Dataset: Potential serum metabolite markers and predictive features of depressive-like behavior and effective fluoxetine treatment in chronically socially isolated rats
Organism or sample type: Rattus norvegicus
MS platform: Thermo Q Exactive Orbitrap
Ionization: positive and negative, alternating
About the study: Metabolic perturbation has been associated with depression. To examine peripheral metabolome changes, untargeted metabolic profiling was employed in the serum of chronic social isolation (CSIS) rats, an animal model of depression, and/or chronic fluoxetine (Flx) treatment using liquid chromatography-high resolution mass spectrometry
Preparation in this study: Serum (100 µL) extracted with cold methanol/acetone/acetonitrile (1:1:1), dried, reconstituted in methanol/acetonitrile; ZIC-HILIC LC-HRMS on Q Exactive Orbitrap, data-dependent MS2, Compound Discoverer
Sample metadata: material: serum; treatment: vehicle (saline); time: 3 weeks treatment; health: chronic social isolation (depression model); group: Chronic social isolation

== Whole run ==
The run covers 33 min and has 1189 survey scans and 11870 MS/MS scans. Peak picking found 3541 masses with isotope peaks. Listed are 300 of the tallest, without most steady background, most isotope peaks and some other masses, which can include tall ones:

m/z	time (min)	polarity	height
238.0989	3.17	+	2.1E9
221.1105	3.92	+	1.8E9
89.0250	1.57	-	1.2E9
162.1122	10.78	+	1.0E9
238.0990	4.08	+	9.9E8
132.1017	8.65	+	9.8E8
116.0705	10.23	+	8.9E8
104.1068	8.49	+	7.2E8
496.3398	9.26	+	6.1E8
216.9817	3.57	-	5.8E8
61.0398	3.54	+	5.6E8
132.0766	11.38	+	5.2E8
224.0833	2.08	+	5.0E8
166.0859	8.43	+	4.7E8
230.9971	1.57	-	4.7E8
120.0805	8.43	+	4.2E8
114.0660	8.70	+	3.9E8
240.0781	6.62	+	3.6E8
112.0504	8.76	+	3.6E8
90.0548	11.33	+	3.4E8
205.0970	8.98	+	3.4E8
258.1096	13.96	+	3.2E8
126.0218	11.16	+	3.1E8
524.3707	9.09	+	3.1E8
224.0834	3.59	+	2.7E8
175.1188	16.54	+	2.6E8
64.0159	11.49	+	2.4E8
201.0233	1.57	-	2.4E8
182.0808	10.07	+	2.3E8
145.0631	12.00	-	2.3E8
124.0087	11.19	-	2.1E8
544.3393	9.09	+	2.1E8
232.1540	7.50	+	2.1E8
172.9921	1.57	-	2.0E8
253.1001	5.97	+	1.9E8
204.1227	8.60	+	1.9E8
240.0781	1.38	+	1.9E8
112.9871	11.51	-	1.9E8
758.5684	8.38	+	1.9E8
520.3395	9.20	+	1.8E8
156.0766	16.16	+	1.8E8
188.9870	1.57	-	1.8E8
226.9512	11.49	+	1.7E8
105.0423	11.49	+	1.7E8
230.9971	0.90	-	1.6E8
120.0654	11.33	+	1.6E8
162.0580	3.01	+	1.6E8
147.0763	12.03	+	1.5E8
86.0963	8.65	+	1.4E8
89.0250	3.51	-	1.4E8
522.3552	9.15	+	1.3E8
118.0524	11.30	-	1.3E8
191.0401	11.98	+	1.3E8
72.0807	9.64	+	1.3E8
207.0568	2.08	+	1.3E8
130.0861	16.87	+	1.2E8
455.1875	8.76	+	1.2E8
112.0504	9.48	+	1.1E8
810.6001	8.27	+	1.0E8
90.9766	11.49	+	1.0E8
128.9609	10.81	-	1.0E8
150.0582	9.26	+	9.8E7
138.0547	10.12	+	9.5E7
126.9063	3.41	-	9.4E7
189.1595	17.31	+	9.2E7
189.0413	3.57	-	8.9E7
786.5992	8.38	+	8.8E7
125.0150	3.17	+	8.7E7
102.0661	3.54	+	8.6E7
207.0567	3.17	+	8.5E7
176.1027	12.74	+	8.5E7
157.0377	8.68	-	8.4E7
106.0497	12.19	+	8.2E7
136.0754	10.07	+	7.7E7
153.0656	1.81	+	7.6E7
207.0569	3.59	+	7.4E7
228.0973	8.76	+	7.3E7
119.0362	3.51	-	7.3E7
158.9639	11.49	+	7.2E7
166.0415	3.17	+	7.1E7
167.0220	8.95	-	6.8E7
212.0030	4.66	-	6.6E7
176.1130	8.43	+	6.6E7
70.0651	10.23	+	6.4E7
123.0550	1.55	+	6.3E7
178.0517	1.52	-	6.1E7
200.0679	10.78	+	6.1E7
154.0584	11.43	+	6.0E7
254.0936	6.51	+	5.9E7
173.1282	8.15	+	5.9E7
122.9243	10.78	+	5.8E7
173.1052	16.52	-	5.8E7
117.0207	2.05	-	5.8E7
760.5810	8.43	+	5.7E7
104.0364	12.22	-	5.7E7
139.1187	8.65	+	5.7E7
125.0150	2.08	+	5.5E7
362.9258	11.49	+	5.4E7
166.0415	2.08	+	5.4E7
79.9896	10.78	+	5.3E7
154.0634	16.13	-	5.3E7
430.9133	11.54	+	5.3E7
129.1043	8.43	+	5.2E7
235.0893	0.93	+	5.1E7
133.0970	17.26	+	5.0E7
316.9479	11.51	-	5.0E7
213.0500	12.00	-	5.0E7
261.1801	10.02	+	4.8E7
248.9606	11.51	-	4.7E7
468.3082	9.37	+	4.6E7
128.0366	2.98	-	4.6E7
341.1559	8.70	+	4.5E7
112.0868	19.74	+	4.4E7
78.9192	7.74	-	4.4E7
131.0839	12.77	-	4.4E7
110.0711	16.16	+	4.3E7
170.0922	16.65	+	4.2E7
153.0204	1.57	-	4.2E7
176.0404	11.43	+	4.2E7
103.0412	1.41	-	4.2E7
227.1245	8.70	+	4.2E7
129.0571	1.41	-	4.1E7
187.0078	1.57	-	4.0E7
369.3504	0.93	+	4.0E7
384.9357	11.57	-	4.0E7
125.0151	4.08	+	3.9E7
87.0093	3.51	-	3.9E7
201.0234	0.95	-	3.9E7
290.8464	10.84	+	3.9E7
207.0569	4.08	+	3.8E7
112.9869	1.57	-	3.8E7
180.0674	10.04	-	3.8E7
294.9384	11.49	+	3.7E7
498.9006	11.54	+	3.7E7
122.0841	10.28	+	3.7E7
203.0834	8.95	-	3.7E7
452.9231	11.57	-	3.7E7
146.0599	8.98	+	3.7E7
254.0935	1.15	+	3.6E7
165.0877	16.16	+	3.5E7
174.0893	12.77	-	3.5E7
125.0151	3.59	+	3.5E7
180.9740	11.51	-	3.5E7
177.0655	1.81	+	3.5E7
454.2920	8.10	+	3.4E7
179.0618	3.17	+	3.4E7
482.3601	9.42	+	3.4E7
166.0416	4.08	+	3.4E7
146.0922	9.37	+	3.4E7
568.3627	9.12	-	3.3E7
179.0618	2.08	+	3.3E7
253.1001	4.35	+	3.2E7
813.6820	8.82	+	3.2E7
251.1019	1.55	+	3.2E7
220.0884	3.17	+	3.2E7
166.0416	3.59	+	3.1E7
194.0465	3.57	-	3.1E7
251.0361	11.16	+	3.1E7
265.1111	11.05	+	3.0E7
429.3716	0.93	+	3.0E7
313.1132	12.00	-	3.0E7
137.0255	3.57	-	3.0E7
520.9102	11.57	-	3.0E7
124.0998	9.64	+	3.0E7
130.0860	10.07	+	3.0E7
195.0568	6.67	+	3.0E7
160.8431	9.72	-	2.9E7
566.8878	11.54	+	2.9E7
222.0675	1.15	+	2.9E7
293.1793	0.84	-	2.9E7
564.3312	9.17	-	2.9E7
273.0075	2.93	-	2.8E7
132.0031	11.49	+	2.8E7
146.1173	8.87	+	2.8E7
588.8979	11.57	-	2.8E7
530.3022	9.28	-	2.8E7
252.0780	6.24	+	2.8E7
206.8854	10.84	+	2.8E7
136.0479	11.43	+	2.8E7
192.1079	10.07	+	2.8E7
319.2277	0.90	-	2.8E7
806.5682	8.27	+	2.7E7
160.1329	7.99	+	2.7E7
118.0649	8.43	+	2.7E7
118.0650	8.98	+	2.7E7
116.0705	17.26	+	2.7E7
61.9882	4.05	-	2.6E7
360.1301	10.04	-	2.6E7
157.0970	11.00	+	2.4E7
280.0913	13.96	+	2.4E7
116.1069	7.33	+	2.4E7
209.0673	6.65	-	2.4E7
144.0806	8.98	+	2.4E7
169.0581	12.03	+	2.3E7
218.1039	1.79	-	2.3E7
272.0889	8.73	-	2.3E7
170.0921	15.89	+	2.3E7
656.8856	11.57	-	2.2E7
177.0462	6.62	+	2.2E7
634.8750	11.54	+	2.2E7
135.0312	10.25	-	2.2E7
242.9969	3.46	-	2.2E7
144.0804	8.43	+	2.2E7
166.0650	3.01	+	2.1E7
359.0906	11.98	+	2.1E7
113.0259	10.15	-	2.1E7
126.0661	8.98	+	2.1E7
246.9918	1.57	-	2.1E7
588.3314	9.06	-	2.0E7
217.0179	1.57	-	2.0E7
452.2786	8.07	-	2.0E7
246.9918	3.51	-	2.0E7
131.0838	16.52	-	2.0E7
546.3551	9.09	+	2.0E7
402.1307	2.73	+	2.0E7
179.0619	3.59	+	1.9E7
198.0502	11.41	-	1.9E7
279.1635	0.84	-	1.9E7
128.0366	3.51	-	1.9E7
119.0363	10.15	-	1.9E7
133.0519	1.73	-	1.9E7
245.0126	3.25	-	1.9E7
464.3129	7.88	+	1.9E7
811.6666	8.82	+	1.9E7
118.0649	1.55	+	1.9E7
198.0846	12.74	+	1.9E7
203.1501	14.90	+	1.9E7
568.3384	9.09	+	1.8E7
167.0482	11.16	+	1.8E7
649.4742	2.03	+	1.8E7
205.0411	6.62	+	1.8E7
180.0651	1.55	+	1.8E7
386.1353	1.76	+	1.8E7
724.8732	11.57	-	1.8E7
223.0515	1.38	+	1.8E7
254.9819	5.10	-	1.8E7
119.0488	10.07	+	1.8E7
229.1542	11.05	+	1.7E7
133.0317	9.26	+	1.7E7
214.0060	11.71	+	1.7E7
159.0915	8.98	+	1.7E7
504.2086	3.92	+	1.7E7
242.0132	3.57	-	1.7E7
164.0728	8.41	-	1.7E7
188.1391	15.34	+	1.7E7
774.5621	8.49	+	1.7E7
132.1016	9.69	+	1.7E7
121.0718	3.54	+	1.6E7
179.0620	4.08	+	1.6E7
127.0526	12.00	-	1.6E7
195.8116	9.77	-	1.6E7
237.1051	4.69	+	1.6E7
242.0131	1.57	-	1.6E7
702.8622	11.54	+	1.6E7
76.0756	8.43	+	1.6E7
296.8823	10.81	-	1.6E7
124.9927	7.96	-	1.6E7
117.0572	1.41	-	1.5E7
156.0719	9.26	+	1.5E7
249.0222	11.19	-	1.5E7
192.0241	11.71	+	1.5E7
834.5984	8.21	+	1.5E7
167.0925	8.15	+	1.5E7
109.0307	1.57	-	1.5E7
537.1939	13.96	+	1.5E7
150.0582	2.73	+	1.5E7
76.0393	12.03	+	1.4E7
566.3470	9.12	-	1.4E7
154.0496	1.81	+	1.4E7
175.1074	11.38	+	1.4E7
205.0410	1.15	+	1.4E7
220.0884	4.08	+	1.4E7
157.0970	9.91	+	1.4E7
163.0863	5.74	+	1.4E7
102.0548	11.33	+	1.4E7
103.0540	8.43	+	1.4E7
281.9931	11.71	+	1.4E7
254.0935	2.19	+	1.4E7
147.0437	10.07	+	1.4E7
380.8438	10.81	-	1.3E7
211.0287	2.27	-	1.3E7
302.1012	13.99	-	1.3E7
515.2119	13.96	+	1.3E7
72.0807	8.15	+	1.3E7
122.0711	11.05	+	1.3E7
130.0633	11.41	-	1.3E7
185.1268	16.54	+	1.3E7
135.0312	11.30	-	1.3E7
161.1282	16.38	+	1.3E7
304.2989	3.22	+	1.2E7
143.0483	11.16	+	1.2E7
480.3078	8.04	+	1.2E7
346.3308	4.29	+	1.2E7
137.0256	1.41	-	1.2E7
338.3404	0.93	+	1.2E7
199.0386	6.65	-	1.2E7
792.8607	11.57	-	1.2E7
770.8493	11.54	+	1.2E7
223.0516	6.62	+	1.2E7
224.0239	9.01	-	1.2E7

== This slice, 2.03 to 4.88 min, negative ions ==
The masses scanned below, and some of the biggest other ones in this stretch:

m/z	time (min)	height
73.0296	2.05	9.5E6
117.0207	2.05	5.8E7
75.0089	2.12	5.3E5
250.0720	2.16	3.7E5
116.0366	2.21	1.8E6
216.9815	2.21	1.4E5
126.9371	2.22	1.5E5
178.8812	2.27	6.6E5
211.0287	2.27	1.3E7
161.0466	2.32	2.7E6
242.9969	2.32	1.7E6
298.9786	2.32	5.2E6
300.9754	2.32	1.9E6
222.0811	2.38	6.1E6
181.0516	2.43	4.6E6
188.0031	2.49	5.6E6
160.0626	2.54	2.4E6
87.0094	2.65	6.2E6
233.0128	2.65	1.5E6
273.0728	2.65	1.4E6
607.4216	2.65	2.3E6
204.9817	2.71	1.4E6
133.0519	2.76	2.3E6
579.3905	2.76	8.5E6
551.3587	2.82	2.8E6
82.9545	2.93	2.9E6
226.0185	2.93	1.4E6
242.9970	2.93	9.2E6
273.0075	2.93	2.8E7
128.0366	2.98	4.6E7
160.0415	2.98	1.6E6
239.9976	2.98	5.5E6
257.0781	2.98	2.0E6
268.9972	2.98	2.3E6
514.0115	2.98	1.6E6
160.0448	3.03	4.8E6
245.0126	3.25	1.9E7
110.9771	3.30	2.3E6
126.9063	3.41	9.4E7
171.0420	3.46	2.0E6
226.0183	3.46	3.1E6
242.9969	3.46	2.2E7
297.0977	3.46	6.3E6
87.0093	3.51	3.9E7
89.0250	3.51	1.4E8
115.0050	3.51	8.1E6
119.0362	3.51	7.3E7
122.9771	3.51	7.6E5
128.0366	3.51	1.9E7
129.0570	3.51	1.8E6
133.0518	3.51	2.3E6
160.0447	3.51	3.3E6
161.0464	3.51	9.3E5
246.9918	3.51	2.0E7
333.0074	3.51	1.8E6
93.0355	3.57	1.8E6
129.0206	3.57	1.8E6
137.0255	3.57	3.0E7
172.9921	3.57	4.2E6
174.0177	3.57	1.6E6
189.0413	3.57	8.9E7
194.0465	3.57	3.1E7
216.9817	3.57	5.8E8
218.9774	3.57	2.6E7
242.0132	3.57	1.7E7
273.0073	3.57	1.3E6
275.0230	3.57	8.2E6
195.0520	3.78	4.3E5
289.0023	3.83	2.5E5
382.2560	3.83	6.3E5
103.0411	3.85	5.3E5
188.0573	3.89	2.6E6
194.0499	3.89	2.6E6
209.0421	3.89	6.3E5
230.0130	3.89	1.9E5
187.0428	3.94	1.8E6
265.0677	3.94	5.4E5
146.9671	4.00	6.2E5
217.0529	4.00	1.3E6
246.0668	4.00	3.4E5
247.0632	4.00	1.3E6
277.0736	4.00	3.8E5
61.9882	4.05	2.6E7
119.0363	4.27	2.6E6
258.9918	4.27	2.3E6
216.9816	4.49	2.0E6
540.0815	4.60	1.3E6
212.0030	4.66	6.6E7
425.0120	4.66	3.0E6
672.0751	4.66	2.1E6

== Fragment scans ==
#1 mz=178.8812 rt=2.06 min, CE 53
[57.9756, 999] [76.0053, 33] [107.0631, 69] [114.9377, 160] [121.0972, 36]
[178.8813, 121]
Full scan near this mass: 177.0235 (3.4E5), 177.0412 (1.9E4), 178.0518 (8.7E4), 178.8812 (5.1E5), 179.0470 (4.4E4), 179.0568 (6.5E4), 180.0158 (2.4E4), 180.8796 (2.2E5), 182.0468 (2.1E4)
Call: Reads as inorganic or metal-containing ion. This scan alone may not settle the call. (p = 0.77)

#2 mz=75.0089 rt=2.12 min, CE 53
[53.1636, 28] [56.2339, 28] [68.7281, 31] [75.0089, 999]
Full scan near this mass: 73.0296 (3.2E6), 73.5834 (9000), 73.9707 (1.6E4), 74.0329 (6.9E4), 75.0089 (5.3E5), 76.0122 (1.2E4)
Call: Ion formula C2H3O3-; adduct and structure open. This scan alone may not settle the call.

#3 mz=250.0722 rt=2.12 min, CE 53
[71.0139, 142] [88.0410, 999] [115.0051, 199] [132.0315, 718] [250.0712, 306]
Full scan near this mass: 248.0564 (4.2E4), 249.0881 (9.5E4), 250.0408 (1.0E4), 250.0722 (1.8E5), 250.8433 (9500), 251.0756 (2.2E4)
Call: [M-H]- of C12H13NO5, probably Phenylacetylaspartic acid, O=C(O)CC(NC(=O)Cc1ccccc1)C(=O)O. (p = 0.85). Likely class: Carboxylic acids and derivatives.
Chance of each structure for C12H13NO5 [M-H]-: Phenylacetylaspartic acid, O=C(O)CC(NC(=O)Cc1ccccc1)C(=O)O 0.85; none of these 0.15
Annotated peaks: 71.0139: C3H3O2- (C9H9NO3 lost); 88.0410: C3H6NO2- (C9H6O3 lost); 115.0051: C4H3O4- (C8H9NO lost); 132.0315: C4H6NO4- (C8H6O lost); 250.0712: precursor

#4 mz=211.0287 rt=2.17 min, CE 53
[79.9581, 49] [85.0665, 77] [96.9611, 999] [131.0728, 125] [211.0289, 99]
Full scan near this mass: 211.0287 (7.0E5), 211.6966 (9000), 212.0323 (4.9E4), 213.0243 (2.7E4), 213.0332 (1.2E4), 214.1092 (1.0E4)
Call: Reads as inorganic or metal-containing ion. (p = 0.80)

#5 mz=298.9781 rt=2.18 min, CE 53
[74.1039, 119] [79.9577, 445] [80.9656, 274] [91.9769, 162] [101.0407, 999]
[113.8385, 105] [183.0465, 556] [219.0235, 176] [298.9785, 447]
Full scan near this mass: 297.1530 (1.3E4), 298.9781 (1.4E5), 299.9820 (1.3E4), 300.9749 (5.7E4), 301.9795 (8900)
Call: Ion formula probably C12H8ClO5S-. (p = 0.64). Likely class: Organic sulfuric acids and derivatives.
Annotated peaks: 80.9656: HO3S-; 101.0407: C8H5- (C4H3ClO5S lost); 183.0465: C12H7O2- (HClO3S lost); 219.0235: C12H8ClO2- (SO3 lost); 298.9785: precursor

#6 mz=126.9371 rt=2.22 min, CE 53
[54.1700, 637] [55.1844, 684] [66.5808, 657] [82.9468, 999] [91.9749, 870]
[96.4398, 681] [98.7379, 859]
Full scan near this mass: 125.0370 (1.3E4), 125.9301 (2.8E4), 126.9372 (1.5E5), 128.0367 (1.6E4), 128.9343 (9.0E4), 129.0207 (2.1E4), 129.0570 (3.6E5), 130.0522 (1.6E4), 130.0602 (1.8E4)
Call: Reads as inorganic or metal-containing ion. This scan alone may not settle the call. (p = 0.78)

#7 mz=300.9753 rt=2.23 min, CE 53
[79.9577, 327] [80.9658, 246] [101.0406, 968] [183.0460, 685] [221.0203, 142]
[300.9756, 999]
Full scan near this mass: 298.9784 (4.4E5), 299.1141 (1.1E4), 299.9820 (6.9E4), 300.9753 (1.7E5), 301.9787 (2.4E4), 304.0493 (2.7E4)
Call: Mass differences fit SO3 to 221.0203. No formula scored well. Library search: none.

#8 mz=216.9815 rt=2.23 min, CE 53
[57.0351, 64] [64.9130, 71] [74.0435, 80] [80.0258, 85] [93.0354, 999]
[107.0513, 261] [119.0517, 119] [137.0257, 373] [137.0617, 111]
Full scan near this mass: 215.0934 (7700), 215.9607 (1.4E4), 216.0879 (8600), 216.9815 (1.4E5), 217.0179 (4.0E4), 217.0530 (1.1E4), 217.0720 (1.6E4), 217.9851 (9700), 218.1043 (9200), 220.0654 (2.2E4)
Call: Ion formula probably C7H5O6S-. (p = 0.79).
Annotated peaks: 93.0354: C6H5O- (CO5S lost); 137.0257: C7H5O3- (SO3 lost)

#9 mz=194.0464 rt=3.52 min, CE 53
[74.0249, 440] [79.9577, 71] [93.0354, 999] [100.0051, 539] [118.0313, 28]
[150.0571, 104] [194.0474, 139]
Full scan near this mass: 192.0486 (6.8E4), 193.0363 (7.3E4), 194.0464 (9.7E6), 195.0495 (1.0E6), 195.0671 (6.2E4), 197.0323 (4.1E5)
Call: Neutral formula C9H9NO4 ([M-H]-); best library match 4-Hydroxyhippuric acid, SMILES O=C(O)CNC(=O)c1ccc(O)cc1. Stereochemistry is not determined. Belongs to Benzenoids / Benzene and substituted derivatives.
Annotated peaks: 74.0249: C2H4NO2- glycinate; 93.0354: C6H5O- (C3H3NO3 lost); 100.0051: C3H2NO3- (C6H6O lost); 150.0571: C8H8NO2- (CO2 lost); 194.0474: precursor

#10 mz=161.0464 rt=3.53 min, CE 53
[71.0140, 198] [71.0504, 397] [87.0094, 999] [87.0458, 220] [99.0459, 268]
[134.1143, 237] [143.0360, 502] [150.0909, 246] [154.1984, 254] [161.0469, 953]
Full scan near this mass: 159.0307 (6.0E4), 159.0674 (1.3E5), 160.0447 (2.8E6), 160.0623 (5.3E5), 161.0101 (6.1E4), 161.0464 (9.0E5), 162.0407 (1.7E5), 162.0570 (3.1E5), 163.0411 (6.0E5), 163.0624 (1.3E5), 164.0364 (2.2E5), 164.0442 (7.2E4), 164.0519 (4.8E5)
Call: Ion formula C6H9O5-; adduct and structure open. (p = 0.91).
Annotated peaks: 71.0140: C3H3O2- (C3H6O3 lost); 71.0504: C4H7O- (C2H2O4 lost); 87.0094: C3H3O3- (C3H6O2 lost); 87.0458: C4H7O2- (C2H2O3 lost); 99.0459: C5H7O2- (CH2O3 lost); 143.0360: C6H7O4- (H2O lost); 161.0469: precursor

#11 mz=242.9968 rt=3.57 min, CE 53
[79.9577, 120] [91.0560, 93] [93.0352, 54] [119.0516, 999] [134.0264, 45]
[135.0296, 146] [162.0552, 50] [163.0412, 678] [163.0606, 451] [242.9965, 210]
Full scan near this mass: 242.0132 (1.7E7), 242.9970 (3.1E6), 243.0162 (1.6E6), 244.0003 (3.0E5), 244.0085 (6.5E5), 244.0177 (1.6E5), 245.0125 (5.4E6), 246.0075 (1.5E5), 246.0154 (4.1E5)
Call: Likely formula C9H8O6S ([M-H]-, ion C9H7O6S-). (p = 0.99).
Annotated peaks: 91.0560: C7H7- (C2O6S lost); 93.0352: C6H5O- (C3H2O5S lost); 119.0516: C8H7O- (CO5S lost); 163.0412: C9H7O3- (SO3 lost); 242.9965: precursor

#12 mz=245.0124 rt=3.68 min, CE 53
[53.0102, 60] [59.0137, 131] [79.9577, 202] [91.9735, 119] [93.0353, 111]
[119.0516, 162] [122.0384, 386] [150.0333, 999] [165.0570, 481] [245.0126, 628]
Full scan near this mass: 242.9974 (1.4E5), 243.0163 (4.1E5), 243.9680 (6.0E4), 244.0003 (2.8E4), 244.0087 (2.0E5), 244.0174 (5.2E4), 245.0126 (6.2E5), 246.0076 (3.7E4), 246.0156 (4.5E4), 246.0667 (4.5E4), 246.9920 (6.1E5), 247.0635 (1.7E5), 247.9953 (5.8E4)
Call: Likely formula C9H10O6S ([M-H]-, ion C9H9O6S-). (p = 0.98).
Chance of each structure for C9H10O6S [M-H]-: COc1cc(C(C)=O)ccc1OS(=O)(=O)O (in silico) 0.13; Paeonol sulfate, COc1ccc(C(C)=O)c(OS(=O)(=O)O)c1 0.05; none of these 0.82
Annotated peaks: 59.0137: C2H3O2- (C7H6O4S lost); 93.0353: C6H5O- (C3H4O5S lost); 119.0516: C8H7O- (CH2O5S lost); 122.0384: C7H6O2-•; 150.0333: C8H6O3-•; 165.0570: C9H9O3- (SO3 lost); 245.0126: precursor

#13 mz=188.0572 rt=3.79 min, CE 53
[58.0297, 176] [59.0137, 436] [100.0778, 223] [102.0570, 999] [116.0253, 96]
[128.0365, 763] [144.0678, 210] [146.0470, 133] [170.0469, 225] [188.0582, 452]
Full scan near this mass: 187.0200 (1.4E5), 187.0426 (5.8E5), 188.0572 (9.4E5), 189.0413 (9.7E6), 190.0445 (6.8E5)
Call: Ion formula C7H10NO5-; adduct and structure open. (p = 1.00). Likely class: Carboxylic acids and derivatives.
Annotated peaks: 58.0297: C2H4NO- (C5H6O4 lost); 59.0137: C2H3O2- (C5H7NO3 lost); 100.0778: C5H10NO- (C2O4 lost); 102.0570: C4H8NO2- (C3H2O3 lost); 128.0365: C5H6NO3- (C2H4O2 lost); 144.0678: C6H10NO3- (CO2 lost); 146.0470: C5H8NO4- (C2H2O lost); 170.0469: C7H8NO4- (H2O lost); 188.0582: precursor

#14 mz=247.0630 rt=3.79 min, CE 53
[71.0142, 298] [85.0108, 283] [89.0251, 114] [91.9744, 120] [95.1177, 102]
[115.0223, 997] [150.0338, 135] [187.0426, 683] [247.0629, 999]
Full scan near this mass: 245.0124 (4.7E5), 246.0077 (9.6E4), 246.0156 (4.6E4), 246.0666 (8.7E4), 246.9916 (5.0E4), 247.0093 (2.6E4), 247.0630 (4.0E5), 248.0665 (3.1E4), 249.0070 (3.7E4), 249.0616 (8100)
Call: Mass differences fit C2H4O2 to 187.0426, C5H8O4 to 115.0223, C6H10O5 to 85.0108. No formula scored well. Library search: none.

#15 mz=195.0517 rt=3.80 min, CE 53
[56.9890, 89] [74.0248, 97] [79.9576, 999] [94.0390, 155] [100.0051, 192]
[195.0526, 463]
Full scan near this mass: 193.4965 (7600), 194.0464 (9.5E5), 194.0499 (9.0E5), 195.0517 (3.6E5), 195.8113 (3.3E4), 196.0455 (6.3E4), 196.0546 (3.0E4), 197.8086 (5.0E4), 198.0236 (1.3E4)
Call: Ion formula probably C6H12NO4S-. What was isolated is the M+1 isotope of that ion. (p = 0.75)

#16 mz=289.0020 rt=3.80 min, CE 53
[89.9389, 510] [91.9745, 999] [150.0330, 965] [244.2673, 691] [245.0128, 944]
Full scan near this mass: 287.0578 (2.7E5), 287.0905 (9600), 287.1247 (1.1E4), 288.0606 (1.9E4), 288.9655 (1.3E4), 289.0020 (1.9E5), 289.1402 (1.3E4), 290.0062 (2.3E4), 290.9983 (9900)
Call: Ion formula probably C10H9O8S-. Another ion of the same compound would help confirm this. (p = 0.82).
Annotated peaks: 150.0330: C8H6O3-•; 245.0128: C9H9O6S- (CO2 lost)

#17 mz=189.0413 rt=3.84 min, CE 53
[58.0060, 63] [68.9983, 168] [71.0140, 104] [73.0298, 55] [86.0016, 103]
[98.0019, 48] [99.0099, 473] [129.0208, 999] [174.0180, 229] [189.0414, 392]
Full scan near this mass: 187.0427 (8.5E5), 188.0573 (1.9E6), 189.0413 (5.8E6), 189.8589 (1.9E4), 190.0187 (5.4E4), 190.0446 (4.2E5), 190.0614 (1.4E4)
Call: Ion formula C7H9O6-; adduct and structure open. (p = 0.91).
Annotated peaks: 68.9983: C3HO2- (C4H8O4 lost); 71.0140: C3H3O2- (C4H6O4 lost); 73.0298: C3H5O2- (C4H4O4 lost); 99.0099: C4H3O3- (C3H6O3 lost); 174.0180: C6H6O6-•; 189.0414: precursor

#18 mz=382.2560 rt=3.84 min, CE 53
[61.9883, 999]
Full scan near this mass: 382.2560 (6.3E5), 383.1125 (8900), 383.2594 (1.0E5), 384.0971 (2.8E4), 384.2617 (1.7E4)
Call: No formula scored well. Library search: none.

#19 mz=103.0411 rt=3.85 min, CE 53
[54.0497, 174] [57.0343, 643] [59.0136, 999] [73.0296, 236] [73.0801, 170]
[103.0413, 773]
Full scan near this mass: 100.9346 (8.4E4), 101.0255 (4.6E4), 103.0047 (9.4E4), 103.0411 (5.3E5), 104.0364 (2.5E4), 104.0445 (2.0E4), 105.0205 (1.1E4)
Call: No formula scored well. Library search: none.

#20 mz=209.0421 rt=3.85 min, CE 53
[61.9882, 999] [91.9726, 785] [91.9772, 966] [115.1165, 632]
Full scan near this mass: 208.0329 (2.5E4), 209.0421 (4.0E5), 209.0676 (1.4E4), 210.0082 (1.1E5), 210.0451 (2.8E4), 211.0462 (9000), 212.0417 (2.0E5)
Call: Reads as inorganic or metal-containing ion. (p = 0.65)

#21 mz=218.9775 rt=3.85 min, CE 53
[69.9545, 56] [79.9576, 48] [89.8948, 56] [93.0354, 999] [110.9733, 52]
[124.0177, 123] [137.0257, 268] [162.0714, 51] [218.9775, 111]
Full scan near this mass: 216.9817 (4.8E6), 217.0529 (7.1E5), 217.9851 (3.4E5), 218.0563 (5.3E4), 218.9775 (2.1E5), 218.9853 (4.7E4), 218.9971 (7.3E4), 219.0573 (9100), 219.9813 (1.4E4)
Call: Ion formula probably C7H5O6S-. What was isolated is the M+2 isotope of that ion. (p = 0.56)

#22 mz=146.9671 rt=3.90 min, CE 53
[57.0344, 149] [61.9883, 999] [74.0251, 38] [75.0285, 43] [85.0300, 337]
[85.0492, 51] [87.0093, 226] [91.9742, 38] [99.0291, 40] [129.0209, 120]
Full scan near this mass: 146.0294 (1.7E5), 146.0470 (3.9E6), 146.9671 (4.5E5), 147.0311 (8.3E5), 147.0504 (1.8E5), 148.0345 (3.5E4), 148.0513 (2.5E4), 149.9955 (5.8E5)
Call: No formula scored well. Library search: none. The spectrum may be mixed.

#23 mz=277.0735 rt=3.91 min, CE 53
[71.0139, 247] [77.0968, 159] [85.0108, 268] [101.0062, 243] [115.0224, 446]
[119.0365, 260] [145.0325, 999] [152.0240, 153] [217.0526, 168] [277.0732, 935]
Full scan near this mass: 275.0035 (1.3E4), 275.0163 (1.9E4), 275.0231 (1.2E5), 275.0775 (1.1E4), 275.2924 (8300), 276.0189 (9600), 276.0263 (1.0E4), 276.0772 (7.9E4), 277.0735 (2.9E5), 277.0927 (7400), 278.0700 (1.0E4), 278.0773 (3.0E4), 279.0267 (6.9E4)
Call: Mass differences fit C2H4O2 to 217.0526, C5H8O4 to 145.0325, C6H10O5 to 115.0224. No formula scored well. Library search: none.

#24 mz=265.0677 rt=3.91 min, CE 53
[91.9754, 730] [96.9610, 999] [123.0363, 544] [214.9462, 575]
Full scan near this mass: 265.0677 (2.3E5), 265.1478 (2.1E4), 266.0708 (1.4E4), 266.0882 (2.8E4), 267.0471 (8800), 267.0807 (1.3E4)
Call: Ion formula probably C8H13N2O8-. This scan alone may not settle the call. Much of the strong signal is not assigned to this ion.

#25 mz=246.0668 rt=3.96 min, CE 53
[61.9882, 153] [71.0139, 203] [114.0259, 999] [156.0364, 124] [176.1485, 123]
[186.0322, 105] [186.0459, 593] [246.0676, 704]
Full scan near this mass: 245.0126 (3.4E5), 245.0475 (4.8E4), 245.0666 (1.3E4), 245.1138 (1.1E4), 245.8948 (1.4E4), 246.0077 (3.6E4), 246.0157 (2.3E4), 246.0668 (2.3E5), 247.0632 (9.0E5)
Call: Mass differences fit C2H4O2 to 186.0459, C5H8O4 to 114.0259. No formula scored well. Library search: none.

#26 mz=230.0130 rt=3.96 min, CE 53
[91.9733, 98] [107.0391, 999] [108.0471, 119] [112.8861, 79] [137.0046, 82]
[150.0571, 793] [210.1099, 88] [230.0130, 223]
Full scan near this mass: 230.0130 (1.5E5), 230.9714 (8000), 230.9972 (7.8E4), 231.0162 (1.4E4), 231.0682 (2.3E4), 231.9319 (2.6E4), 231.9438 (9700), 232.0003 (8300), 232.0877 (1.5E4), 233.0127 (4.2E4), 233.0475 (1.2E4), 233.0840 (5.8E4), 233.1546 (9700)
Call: Ion formula C8H8NO5S-; adduct and structure open. This scan alone may not settle the call.

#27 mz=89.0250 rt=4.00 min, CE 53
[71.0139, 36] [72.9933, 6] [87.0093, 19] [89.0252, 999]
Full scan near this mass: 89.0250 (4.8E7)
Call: Likely formula C3H6O3 ([M-H]-, ion C3H5O3-). (p = 0.84).
Chance of each structure for C3H6O3 [M-H]-: Lactic acid, CC(O)C(=O)O 0.12; 1,1-dihydroxypropan-2-one, CC(=O)C(O)O 0.08; Dihydroxyacetone, O=C(CO)CO 0.06; prop-2-ene-1,1,2-triol, C=C(O)C(O)O 0.05; 3,3-dihydroxypropanal, O=CCC(O)O 0.04; none of these 0.65
Annotated peaks: 71.0139: C3H3O2- (H2O lost); 72.9933: C2HO3- (CH4 lost); 89.0252: precursor

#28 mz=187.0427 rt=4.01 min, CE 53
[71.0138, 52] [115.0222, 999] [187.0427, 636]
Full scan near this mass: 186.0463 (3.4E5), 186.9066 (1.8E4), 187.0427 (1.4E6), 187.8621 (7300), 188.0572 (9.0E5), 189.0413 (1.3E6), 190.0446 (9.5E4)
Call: Likely formula C8H12O3S ([M-H]-, ion C8H11O3S-). This scan alone may not settle the call. (p = 0.74).
Annotated peaks: 71.0138: C3H3O2- (C5H8OS lost); 115.0222: C5H7OS- (C3H4O2 lost); 187.0427: precursor

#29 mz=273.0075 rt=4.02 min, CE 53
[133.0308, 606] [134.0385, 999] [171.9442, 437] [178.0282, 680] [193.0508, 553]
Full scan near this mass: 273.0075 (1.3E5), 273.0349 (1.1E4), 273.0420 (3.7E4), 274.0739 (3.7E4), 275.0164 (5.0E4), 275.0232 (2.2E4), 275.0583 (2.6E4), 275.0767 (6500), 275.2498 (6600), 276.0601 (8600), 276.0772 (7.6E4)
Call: Likely formula C10H10O7S ([M-H]-, ion C10H9O7S-). (p = 0.98). Likely class: Cinnamic acids and derivatives.
Chance of each structure for C10H10O7S [M-H]-: ferulic acid 4-sulfate, COc1cc(C=CC(=O)O)ccc1OS(=O)(=O)O 0.27; Isoferulic acid 3-sulfate, COc1ccc(C=CC(=O)O)cc1OS(=O)(=O)O 0.04; none of these 0.69
Annotated peaks: 133.0308: C8H5O2- (C2H4O5S lost); 134.0385: C8H6O2-•; 178.0282: C9H6O4-•; 193.0508: C10H9O4- (SO3 lost)

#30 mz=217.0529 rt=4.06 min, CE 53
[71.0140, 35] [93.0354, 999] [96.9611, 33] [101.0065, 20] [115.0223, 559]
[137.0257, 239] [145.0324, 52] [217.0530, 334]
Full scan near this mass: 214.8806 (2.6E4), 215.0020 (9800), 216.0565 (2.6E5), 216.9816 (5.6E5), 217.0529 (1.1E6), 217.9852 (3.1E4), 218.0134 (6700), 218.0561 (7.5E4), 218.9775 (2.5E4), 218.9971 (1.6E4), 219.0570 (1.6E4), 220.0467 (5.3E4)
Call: Formula candidates: C9H13O4S- 0.23. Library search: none.

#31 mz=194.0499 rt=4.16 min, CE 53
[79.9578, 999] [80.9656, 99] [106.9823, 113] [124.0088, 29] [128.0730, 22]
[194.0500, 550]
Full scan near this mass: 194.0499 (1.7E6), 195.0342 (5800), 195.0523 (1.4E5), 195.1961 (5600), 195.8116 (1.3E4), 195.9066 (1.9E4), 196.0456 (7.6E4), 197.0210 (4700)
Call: [M-H]- of C6H13NO4S: MES, O=S(=O)(O)CCN1CCOCC1. (p = 0.91).
Chance of each structure for C6H13NO4S [M-H]-: MES, O=S(=O)(O)CCN1CCOCC1 0.91; none of these 0.09
Annotated peaks: 80.9656: HO3S- (C6H11NO lost); 194.0500: precursor

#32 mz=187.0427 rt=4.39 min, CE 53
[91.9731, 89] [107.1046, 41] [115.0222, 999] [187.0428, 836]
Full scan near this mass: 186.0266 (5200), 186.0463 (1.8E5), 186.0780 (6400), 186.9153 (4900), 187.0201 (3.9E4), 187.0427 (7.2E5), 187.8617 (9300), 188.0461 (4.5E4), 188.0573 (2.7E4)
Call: Ion formula probably C8H11O3S-. This scan alone may not settle the call. (p = 0.73).
Annotated peaks: 115.0222: C5H7OS- (C3H4O2 lost); 187.0428: precursor

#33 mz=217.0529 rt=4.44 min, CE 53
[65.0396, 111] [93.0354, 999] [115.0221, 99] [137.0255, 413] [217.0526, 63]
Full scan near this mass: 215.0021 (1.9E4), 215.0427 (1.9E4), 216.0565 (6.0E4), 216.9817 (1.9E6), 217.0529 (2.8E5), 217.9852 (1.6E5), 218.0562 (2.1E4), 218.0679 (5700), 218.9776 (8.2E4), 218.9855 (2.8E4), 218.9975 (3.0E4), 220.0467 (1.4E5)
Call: No formula scored well. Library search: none. The spectrum may be mixed.

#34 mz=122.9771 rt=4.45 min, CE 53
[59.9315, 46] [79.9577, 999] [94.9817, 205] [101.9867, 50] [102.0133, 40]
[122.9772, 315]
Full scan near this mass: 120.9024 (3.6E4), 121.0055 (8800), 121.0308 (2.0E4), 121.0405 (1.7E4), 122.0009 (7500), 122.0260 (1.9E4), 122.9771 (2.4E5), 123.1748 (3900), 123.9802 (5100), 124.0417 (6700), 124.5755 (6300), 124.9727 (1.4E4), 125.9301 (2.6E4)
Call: Reads as inorganic or metal-containing ion. (p = 0.65)

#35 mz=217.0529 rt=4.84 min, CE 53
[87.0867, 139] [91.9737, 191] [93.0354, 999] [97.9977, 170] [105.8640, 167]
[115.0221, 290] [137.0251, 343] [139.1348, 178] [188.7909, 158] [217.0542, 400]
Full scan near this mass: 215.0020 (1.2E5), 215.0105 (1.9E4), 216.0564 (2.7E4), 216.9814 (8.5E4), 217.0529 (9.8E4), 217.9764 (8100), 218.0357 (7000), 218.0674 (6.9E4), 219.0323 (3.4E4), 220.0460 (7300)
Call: Formula candidates: C9H13O4S- 0.33. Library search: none.

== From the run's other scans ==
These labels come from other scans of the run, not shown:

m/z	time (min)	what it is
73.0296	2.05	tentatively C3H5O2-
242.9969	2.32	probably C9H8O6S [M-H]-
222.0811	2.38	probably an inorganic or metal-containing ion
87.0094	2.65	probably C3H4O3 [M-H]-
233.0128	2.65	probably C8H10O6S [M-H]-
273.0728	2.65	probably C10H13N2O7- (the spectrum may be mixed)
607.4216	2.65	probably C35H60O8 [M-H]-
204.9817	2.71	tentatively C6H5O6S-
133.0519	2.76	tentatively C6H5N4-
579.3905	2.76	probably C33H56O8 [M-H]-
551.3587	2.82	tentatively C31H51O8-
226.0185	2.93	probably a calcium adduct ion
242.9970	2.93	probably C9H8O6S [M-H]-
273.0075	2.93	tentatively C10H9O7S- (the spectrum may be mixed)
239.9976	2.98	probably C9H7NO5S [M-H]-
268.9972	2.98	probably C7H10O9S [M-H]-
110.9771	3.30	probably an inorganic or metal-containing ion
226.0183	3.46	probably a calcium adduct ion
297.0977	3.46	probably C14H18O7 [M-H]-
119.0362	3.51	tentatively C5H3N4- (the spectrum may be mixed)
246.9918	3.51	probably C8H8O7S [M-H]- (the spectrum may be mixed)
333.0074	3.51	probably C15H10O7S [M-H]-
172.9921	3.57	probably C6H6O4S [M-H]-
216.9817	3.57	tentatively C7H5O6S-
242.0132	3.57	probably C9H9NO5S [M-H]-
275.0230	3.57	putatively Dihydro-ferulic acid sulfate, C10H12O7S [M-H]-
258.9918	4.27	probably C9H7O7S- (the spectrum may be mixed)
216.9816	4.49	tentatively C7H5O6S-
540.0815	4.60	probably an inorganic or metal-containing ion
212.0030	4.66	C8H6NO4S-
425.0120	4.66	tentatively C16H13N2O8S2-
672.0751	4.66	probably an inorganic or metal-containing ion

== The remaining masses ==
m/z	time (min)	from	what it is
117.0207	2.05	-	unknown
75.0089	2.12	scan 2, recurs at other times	probably C2H3O3- (perhaps background, or a peak's tail)
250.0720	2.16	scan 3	likely Phenylacetylaspartic acid, C12H13NO5 [M-H]-
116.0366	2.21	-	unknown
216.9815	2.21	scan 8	tentatively C7H5O6S-
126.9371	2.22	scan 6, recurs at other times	probably an inorganic or metal-containing ion (perhaps background, or a peak's tail)
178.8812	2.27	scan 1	probably an inorganic or metal-containing ion
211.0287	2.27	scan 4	probably an inorganic or metal-containing ion
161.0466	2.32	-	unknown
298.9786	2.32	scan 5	tentatively C12H8ClO5S-
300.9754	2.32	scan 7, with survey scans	probably an isotope peak of 298.9786
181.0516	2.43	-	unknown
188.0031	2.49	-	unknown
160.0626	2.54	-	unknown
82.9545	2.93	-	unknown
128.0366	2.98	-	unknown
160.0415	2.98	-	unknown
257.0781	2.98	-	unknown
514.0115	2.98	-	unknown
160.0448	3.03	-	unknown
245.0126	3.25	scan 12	probably C9H10O6S [M-H]-
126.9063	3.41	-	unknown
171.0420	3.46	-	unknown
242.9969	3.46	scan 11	probably C9H8O6S [M-H]-
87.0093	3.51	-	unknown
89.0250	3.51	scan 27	probably C3H6O3 [M-H]-
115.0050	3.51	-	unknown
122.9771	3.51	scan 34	probably an inorganic or metal-containing ion
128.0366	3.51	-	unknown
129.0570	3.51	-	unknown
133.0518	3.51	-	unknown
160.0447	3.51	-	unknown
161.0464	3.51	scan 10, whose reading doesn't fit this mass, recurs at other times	unknown (perhaps background, or a peak's tail)
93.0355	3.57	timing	probably an in-source fragment of the molecule that gives 194.0465 (putatively 4-Hydroxyhippuric acid)
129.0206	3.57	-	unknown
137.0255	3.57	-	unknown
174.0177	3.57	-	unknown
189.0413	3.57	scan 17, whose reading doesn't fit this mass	unknown
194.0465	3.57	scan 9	putatively 4-Hydroxyhippuric acid, C9H9NO4 [M-H]-
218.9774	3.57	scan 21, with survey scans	probably an isotope peak of 216.9817
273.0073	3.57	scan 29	probably C10H10O7S [M-H]-
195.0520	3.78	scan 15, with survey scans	probably an isotope peak of 194.0499
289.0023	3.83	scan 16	tentatively C10H9O8S-
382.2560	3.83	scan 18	unknown
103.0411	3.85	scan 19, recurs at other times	unknown (perhaps background, or a peak's tail)
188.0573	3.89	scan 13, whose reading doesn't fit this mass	unknown
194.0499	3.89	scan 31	MES, C6H13NO4S [M-H]-, usually a lab contaminant
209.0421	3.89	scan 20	probably an inorganic or metal-containing ion
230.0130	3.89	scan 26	probably C8H8NO5S-
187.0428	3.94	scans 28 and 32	probably C8H12O3S [M-H]-
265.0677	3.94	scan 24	tentatively C8H13N2O8- (the spectrum may be mixed)
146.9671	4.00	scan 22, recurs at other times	unknown (perhaps background, or a peak's tail)
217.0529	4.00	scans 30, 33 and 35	unknown
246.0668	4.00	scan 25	unknown
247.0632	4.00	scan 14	unknown
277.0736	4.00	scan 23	unknown
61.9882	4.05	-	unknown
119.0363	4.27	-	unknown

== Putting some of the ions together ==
- At 3.57 min, 2 masses probably come from one molecule, putatively 4-Hydroxyhippuric acid (C9H9NO4): 194.0465 [M-H]- and 93.0355 fragment.